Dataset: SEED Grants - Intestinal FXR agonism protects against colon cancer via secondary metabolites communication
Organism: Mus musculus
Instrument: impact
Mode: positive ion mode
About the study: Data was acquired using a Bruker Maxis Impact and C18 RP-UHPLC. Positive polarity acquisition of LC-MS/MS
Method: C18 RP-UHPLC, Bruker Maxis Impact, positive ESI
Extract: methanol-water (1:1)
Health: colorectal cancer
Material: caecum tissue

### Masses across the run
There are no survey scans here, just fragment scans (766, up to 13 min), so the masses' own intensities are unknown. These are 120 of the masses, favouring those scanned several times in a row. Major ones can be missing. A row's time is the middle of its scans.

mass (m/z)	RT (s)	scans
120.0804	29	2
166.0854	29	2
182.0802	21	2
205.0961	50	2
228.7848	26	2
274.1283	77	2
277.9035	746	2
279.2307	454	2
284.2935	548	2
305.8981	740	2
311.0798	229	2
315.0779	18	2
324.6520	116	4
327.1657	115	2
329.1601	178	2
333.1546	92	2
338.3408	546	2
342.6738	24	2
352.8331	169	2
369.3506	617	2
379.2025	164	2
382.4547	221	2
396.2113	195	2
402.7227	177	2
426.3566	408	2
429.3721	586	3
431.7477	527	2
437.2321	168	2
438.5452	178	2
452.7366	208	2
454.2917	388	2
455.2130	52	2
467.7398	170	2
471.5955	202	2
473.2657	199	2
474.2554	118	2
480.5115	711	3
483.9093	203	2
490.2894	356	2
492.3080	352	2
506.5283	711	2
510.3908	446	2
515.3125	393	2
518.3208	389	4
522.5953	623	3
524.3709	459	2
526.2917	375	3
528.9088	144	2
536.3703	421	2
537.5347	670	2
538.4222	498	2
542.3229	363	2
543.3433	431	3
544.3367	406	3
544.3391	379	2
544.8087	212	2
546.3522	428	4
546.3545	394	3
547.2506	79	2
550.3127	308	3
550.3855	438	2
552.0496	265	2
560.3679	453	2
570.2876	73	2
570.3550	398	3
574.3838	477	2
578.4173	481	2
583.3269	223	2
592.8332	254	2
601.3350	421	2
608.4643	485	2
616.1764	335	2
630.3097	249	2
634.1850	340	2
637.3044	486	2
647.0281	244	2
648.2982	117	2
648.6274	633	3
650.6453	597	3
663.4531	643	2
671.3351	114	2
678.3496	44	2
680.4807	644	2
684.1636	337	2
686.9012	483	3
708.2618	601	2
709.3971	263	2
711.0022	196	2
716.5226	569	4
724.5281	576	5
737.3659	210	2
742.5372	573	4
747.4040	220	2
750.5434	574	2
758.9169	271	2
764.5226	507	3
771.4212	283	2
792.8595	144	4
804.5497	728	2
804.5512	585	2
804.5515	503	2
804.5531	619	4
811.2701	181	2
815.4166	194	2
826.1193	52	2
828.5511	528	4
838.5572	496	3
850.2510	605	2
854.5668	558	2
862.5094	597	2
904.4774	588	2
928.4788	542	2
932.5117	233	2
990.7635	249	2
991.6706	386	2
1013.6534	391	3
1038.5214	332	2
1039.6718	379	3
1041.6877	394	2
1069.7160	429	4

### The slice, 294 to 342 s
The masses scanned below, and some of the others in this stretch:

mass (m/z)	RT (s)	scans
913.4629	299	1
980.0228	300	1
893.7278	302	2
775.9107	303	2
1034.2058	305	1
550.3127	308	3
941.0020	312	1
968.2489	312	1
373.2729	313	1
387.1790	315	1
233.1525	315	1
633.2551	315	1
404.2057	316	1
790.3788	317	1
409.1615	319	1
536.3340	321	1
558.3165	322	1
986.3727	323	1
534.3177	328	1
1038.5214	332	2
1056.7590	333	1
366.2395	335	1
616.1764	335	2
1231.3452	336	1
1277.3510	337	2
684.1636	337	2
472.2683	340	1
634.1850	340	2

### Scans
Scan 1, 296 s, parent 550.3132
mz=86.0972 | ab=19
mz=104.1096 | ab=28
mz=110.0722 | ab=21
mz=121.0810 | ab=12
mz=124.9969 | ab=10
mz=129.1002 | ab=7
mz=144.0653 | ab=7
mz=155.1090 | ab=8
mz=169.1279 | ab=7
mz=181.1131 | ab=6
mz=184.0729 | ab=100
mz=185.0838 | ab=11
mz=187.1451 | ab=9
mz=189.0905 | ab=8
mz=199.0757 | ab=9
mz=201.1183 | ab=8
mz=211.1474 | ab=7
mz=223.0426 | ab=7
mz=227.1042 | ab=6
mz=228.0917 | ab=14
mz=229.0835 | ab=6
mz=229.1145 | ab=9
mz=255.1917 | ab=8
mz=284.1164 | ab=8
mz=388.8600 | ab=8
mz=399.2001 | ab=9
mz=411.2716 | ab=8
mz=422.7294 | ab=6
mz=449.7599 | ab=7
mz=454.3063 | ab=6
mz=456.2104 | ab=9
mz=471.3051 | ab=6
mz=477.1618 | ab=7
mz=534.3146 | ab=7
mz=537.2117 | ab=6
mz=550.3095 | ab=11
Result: Ion formula probably C26H49NO9P+. Confidence 0.80. Class: Glycerophospholipids.
Assigned peaks:
86.0972 C5H12N+
144.0653 C6H10NO3+
184.0729 C5H15NO4P+
185.0838 C12H11NO+•
189.0905 C12H13O2+
199.0757 C13H11O2+
211.1474 C16H19+
227.1042 C8H20O5P+
411.2716 C23H39O6+
454.3063 C25H45NO4P+ (CH4O5 lost)
550.3095 precursor

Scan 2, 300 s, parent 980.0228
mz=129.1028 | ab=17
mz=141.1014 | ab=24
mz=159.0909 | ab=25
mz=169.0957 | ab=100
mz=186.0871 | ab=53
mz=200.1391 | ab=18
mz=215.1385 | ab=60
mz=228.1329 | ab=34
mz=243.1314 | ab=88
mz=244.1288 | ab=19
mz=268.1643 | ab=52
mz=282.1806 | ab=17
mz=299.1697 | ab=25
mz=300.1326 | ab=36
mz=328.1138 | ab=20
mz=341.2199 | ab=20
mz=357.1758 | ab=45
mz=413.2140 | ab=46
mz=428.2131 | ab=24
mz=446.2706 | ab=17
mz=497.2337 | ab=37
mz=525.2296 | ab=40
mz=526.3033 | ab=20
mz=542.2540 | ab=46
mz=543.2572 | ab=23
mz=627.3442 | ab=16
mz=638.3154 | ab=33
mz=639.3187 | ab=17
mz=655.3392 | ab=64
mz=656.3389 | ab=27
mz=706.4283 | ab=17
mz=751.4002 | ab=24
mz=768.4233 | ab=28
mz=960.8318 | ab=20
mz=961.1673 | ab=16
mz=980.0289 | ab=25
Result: Small ions: 159.0909 C10H11N2+, 129.1028 C6H13N2O+. Possible markers: 159.0909 (tryptophan immonium).

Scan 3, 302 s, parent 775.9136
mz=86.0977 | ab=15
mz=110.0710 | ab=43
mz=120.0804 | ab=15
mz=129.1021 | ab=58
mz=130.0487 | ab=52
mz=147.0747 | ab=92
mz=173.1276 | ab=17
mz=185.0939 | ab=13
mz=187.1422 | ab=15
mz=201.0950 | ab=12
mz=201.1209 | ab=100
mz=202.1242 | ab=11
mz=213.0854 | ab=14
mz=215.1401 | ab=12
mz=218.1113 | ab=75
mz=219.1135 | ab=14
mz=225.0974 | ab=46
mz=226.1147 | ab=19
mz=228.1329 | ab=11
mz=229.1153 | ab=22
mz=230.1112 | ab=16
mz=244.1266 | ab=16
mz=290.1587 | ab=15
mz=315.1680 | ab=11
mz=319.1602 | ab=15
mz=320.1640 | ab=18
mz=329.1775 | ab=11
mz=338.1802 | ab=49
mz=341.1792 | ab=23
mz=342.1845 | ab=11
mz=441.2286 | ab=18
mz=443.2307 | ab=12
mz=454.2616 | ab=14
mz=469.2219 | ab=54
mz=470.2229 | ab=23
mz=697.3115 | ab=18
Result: Small ions: 120.0804 C8H10N+.

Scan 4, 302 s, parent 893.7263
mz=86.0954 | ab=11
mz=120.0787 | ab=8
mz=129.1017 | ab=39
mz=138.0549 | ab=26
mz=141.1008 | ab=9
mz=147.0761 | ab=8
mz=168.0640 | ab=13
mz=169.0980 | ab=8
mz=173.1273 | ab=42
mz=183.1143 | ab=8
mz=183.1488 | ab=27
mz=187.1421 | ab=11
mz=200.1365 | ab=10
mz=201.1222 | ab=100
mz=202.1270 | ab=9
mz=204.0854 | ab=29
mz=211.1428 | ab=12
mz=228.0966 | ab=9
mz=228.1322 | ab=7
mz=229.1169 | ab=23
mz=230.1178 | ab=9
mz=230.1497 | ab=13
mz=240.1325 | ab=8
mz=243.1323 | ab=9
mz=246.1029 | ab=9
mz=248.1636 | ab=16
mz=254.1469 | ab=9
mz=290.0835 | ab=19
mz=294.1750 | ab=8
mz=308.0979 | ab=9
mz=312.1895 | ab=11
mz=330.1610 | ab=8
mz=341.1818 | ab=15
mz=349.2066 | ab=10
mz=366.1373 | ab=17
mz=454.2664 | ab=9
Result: Small ions: 86.0954 C5H12N+.

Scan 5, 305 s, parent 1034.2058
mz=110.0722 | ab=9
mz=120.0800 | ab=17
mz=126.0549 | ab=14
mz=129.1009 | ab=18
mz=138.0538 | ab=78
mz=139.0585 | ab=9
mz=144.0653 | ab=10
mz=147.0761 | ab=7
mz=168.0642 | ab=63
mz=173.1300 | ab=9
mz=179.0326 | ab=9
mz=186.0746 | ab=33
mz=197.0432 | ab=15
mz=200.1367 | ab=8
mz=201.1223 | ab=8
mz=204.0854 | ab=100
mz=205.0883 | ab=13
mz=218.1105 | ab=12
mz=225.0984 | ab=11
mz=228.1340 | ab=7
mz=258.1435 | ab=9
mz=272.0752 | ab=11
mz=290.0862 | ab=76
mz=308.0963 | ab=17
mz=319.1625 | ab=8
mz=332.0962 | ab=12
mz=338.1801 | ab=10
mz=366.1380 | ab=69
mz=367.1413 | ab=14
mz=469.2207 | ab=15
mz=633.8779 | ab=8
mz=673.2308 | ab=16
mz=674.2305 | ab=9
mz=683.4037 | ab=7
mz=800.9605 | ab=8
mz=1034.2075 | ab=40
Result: Small ions: 144.0653 C6H10NO3+, 120.0800 C8H10N+. Possible markers: 120.0800 (phenylalanine immonium).

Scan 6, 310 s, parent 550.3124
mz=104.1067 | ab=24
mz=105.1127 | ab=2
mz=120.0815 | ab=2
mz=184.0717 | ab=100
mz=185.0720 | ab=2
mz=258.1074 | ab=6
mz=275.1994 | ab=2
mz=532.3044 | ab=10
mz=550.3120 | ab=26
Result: C26H49NO9P+; most likely C26H48NO9P as [M+H]+. No structure assigned. Confidence 0.84. Class: Glycerophospholipids.
Assigned peaks:
104.1067 C5H14NO+
184.0717 C5H15NO4P+
532.3044 C26H47NO8P+ (H2O lost)
550.3120 precursor

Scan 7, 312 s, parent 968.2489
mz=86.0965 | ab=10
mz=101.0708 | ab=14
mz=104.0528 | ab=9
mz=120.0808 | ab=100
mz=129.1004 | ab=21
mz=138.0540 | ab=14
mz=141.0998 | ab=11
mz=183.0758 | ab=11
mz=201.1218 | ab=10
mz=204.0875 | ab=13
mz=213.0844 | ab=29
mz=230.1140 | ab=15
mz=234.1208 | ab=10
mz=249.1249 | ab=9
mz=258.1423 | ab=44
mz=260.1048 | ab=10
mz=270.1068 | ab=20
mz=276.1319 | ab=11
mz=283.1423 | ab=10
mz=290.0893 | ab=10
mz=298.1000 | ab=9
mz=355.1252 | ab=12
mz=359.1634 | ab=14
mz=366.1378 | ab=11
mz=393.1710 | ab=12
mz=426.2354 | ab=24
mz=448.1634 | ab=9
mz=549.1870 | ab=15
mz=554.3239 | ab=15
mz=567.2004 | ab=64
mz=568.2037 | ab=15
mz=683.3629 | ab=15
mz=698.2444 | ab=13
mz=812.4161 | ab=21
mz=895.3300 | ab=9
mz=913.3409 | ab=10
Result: Small ions: 120.0808 C8H10N+, 101.0708 C4H9N2O+, 86.0965 C5H12N+. Possible markers: 120.0808 (phenylalanine immonium).

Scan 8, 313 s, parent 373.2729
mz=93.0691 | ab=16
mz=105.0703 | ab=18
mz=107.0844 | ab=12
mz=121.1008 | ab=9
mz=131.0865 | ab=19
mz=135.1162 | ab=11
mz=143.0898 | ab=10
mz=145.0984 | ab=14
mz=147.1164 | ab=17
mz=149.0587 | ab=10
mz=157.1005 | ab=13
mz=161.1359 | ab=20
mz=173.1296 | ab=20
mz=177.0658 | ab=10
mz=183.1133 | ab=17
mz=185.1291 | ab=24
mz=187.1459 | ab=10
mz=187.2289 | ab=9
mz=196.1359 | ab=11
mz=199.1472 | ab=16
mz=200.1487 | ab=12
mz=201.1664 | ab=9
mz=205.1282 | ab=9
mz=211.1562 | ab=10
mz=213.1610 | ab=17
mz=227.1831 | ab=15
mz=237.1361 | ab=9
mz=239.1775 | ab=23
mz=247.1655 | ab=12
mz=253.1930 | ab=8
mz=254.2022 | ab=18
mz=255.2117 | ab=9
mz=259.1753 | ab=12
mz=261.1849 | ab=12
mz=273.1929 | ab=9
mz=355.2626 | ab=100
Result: Ion formula C24H37O3+; adduct and structure open. Confidence 1.00. Class: Steroids and steroid derivatives.
Assigned peaks:
93.0691 C7H9+
105.0703 C8H9+
107.0844 C8H11+
121.1008 C9H13+
135.1162 C10H15+
147.1164 C11H15+
149.0587 C9H9O2+
157.1005 C12H13+
199.1472 C15H19+
239.1775 C18H23+
253.1930 C19H25+
254.2022 C19H26+•
255.2117 C19H27+
261.1849 C17H25O2+
355.2626 C24H35O2+ (H2O lost)

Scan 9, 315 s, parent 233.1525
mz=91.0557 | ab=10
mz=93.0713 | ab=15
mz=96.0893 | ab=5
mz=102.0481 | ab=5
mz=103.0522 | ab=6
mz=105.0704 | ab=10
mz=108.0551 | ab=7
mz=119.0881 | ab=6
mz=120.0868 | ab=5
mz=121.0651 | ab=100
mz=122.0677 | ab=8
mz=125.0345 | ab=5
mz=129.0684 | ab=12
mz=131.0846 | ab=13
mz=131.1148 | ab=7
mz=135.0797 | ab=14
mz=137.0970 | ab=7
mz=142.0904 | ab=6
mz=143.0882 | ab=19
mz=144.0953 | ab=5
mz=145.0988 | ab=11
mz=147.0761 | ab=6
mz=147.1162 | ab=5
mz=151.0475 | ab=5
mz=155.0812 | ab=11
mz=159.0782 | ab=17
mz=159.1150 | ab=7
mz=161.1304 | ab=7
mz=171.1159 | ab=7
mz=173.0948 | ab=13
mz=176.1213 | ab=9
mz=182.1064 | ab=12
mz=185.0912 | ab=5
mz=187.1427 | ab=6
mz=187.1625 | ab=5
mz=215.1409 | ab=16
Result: Ion formula C15H21O2+; adduct and structure open. Confidence 1.00.
Assigned peaks:
105.0704 C8H9+
121.0651 C8H9O+
129.0684 C10H9+
131.0846 C10H11+
135.0797 C9H11O+ (C6H10O lost)
147.1162 C11H15+ (C4H6O2 lost)
171.1159 C13H15+ (C2H6O2 lost)
173.0948 C12H13O+ (C3H8O lost)
215.1409 C15H19O+ (H2O lost)

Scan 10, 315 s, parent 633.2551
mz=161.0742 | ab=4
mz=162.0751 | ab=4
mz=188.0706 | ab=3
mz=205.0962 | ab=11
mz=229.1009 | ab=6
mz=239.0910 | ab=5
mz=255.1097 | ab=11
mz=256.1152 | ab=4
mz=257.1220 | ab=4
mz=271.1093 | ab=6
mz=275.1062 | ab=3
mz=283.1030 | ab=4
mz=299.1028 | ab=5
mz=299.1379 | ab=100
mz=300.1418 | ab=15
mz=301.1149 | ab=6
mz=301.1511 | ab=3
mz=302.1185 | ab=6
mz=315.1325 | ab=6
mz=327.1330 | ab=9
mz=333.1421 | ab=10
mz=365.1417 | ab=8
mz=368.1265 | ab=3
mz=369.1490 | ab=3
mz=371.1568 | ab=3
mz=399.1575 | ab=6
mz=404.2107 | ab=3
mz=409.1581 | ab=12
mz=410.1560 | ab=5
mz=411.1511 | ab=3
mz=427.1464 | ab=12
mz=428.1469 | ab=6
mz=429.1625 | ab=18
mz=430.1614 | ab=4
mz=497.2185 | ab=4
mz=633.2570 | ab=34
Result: Ion formula probably C33H37N4O9+. Confidence 0.66.
Assigned peaks:
205.0962 C11H13N2O2+
299.1028 C16H15N2O4+
299.1379 C17H19N2O3+
315.1325 C17H19N2O4+
327.1330 C18H19N2O4+
333.1421 C17H21N2O5+
399.1575 C26H23O4+
633.2570 precursor

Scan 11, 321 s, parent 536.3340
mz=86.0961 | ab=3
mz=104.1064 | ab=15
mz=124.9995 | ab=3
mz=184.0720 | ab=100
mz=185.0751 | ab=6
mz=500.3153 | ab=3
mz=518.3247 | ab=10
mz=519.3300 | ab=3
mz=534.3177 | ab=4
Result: Tentatively the lipid LPC 18:2;O (C26H50NO8P, [M+H]+). Confidence 0.93.
Assigned peaks:
104.1064 C5H14NO+
184.0720 C5H15NO4P+
518.3247 C26H49NO7P+ (H2O lost)

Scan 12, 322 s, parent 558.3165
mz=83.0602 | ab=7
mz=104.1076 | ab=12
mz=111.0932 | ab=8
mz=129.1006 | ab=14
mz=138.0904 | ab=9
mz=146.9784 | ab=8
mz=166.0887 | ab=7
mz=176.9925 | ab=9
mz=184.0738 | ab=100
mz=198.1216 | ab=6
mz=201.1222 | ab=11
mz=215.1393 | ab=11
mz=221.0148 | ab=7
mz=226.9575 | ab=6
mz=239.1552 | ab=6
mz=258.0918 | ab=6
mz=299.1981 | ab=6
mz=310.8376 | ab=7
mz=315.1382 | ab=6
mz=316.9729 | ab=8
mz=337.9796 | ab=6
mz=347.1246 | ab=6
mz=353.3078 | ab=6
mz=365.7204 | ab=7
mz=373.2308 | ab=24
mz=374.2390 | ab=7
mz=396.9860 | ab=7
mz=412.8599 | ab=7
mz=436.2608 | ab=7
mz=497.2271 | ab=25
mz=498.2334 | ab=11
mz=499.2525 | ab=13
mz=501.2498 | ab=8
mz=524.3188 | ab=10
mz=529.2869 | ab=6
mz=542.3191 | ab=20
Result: Appears at about the same time as scan 11, and together they fit one molecule, C26H50NO8P, as [M+H]+ there and [M+Na]+ here. The ion is then C26H50NNaO8P+.
Assigned peaks:
104.1076 C5H14NO+
138.0904 C8H12NO+
176.9925 C3H7NaO5P+
215.1393 C13H20NaO+
436.2608 C24H39NO4P+
529.2869 C25H47NaO8P+ (CH3N lost)

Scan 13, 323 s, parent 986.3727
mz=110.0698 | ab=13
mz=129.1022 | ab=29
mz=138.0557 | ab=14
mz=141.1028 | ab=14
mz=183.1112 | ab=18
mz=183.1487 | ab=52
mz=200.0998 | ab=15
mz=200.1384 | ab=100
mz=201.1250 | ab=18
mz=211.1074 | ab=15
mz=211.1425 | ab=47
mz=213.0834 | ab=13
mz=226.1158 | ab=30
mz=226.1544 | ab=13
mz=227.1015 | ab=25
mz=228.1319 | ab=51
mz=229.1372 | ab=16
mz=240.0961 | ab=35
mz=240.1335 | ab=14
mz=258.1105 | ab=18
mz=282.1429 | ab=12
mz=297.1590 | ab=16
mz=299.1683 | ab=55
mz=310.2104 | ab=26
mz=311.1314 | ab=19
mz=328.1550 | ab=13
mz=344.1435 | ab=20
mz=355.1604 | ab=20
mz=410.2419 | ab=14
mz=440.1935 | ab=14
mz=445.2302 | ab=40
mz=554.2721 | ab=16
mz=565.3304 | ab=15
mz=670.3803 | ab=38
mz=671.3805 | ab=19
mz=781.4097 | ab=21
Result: Small ions: 141.1028 C7H13N2O+, 138.0557 C7H8NO2+.

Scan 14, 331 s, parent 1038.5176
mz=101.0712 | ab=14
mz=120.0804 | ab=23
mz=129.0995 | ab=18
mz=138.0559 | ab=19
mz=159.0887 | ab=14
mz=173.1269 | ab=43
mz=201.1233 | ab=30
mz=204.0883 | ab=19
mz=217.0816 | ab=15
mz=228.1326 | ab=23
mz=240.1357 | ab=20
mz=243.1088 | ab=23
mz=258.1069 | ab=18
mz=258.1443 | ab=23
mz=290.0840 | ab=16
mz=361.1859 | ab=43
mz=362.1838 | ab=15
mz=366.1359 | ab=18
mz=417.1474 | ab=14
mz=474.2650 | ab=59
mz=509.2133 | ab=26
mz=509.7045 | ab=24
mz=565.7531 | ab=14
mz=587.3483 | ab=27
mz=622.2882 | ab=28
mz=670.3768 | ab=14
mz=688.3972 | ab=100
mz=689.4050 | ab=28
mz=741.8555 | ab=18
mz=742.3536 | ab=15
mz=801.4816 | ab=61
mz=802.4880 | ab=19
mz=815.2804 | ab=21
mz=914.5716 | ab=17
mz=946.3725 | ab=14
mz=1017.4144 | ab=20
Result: Small ions: 120.0804 C8H10N+, 101.0712 C4H9N2O+. Possible markers: 120.0804 (phenylalanine immonium).

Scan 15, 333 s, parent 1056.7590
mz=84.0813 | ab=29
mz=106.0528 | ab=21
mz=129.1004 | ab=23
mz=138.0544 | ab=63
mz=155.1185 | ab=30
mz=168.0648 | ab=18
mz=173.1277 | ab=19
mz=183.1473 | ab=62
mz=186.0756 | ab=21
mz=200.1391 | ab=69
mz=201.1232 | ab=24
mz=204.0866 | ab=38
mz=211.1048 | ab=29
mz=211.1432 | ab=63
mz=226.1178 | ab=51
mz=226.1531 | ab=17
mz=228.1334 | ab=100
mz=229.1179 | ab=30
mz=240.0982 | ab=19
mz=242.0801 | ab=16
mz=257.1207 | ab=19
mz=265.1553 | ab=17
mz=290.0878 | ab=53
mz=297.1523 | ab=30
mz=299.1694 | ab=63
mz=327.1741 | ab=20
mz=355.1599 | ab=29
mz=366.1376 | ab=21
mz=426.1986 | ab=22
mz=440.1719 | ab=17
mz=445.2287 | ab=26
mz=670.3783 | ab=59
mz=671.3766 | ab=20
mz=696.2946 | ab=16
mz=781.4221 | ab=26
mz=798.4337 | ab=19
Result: Small ions: 155.1185 C8H15N2O+, 84.0813 C5H10N+. Possible markers: 84.0813 (lysine or pipecolate immonium).

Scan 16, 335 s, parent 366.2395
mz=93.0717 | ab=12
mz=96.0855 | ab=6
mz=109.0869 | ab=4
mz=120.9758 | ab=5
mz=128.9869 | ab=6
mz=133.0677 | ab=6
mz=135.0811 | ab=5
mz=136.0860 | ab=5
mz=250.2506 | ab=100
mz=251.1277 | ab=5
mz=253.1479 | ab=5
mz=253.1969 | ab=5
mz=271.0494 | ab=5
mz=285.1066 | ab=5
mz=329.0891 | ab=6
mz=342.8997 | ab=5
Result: Ion formula C17H37NO5P+; adduct and structure open.

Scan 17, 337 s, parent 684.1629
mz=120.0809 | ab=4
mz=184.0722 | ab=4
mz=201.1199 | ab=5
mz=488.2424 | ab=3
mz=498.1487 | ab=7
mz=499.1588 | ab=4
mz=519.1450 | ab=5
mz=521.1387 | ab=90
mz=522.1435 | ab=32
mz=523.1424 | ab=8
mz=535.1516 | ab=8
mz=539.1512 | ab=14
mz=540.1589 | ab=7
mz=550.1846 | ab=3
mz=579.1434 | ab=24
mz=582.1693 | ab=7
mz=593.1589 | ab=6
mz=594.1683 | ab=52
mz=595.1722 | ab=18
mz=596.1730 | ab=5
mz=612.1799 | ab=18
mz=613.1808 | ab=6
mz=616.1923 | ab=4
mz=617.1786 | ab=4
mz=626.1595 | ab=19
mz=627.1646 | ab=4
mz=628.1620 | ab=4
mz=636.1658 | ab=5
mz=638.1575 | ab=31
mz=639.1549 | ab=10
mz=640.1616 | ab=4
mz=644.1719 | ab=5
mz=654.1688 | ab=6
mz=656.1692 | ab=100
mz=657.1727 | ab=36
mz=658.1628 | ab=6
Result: Mass differences fit CO to 656.1692, CH2O2 to 638.1575.

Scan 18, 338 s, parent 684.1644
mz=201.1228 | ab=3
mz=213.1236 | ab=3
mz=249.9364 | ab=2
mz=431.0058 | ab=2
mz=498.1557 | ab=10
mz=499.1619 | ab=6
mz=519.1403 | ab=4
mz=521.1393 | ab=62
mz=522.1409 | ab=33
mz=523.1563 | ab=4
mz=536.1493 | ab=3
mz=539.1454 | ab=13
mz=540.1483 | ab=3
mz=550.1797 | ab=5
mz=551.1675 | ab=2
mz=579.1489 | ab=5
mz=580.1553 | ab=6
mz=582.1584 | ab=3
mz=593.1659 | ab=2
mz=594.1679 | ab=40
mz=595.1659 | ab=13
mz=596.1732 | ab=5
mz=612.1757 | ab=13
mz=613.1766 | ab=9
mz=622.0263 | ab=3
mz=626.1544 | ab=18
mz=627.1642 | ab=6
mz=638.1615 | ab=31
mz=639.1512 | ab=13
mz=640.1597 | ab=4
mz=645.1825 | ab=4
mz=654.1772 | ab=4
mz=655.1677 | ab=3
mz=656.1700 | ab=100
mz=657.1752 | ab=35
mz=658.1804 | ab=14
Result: Mass differences fit CO to 656.1700, CH2O2 to 638.1615. Formula candidates: C22H38NO21S+ 0.13.

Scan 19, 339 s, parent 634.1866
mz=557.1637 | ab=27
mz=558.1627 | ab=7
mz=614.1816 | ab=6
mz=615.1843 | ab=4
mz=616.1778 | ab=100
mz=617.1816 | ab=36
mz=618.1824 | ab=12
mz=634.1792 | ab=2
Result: C26H31F3N3O12+ fits the precursor's mass; [M+H]+ of C26H30F3N3O12. Structure not assigned.
Assigned peaks:
614.1816 C26H30F2N3O12+ (HF lost)
616.1778 C26H29F3N3O11+ (H2O lost)
634.1792 precursor

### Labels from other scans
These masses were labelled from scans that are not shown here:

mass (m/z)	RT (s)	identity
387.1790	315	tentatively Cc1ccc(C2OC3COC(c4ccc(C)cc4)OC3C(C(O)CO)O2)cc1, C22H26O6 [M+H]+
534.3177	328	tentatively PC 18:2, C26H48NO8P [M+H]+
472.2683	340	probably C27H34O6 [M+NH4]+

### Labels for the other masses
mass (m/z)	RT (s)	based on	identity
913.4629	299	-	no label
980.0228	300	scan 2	no label
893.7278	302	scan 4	no label
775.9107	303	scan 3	no label
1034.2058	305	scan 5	no label
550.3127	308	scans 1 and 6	probably C26H48NO9P [M+H]+
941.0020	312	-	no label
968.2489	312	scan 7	no label
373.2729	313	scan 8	C24H37O3+
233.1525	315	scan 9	C15H21O2+
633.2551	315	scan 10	tentatively C33H37N4O9+
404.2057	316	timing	probably [M+NH4]+ of the molecule that gives 387.1790 (C22H26O6)
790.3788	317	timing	probably [2M+NH4]+ of the molecule that gives 387.1790 (C22H26O6)
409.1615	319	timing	probably [M+Na]+ of the molecule that gives 387.1790 (C22H26O6)
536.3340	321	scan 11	tentatively LPC 18:2;O, C26H50NO8P [M+H]+
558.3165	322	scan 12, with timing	probably [M+Na]+ of the molecule that gives 536.3340 (tentatively LPC 18:2;O)
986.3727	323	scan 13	no label
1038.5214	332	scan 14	no label
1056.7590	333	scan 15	no label
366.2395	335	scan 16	probably C17H37NO5P+
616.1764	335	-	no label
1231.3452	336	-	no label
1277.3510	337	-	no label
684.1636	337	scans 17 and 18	no label
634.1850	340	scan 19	probably C26H30F3N3O12 [M+H]+

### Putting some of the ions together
- At 315 s, 4 masses probably come from one molecule, tentatively Cc1ccc(C2OC3COC(c4ccc(C)cc4)OC3C(C(O)CO)O2)cc1 (C22H26O6): 387.1790 [M+H]+, 409.1615 [M+Na]+, 404.2057 [M+NH4]+ and 790.3788 [2M+NH4]+.
- At 321 s, 2 masses probably come from one molecule, tentatively LPC 18:2;O (C26H50NO8P): 536.3340 [M+H]+ and 558.3165 [M+Na]+.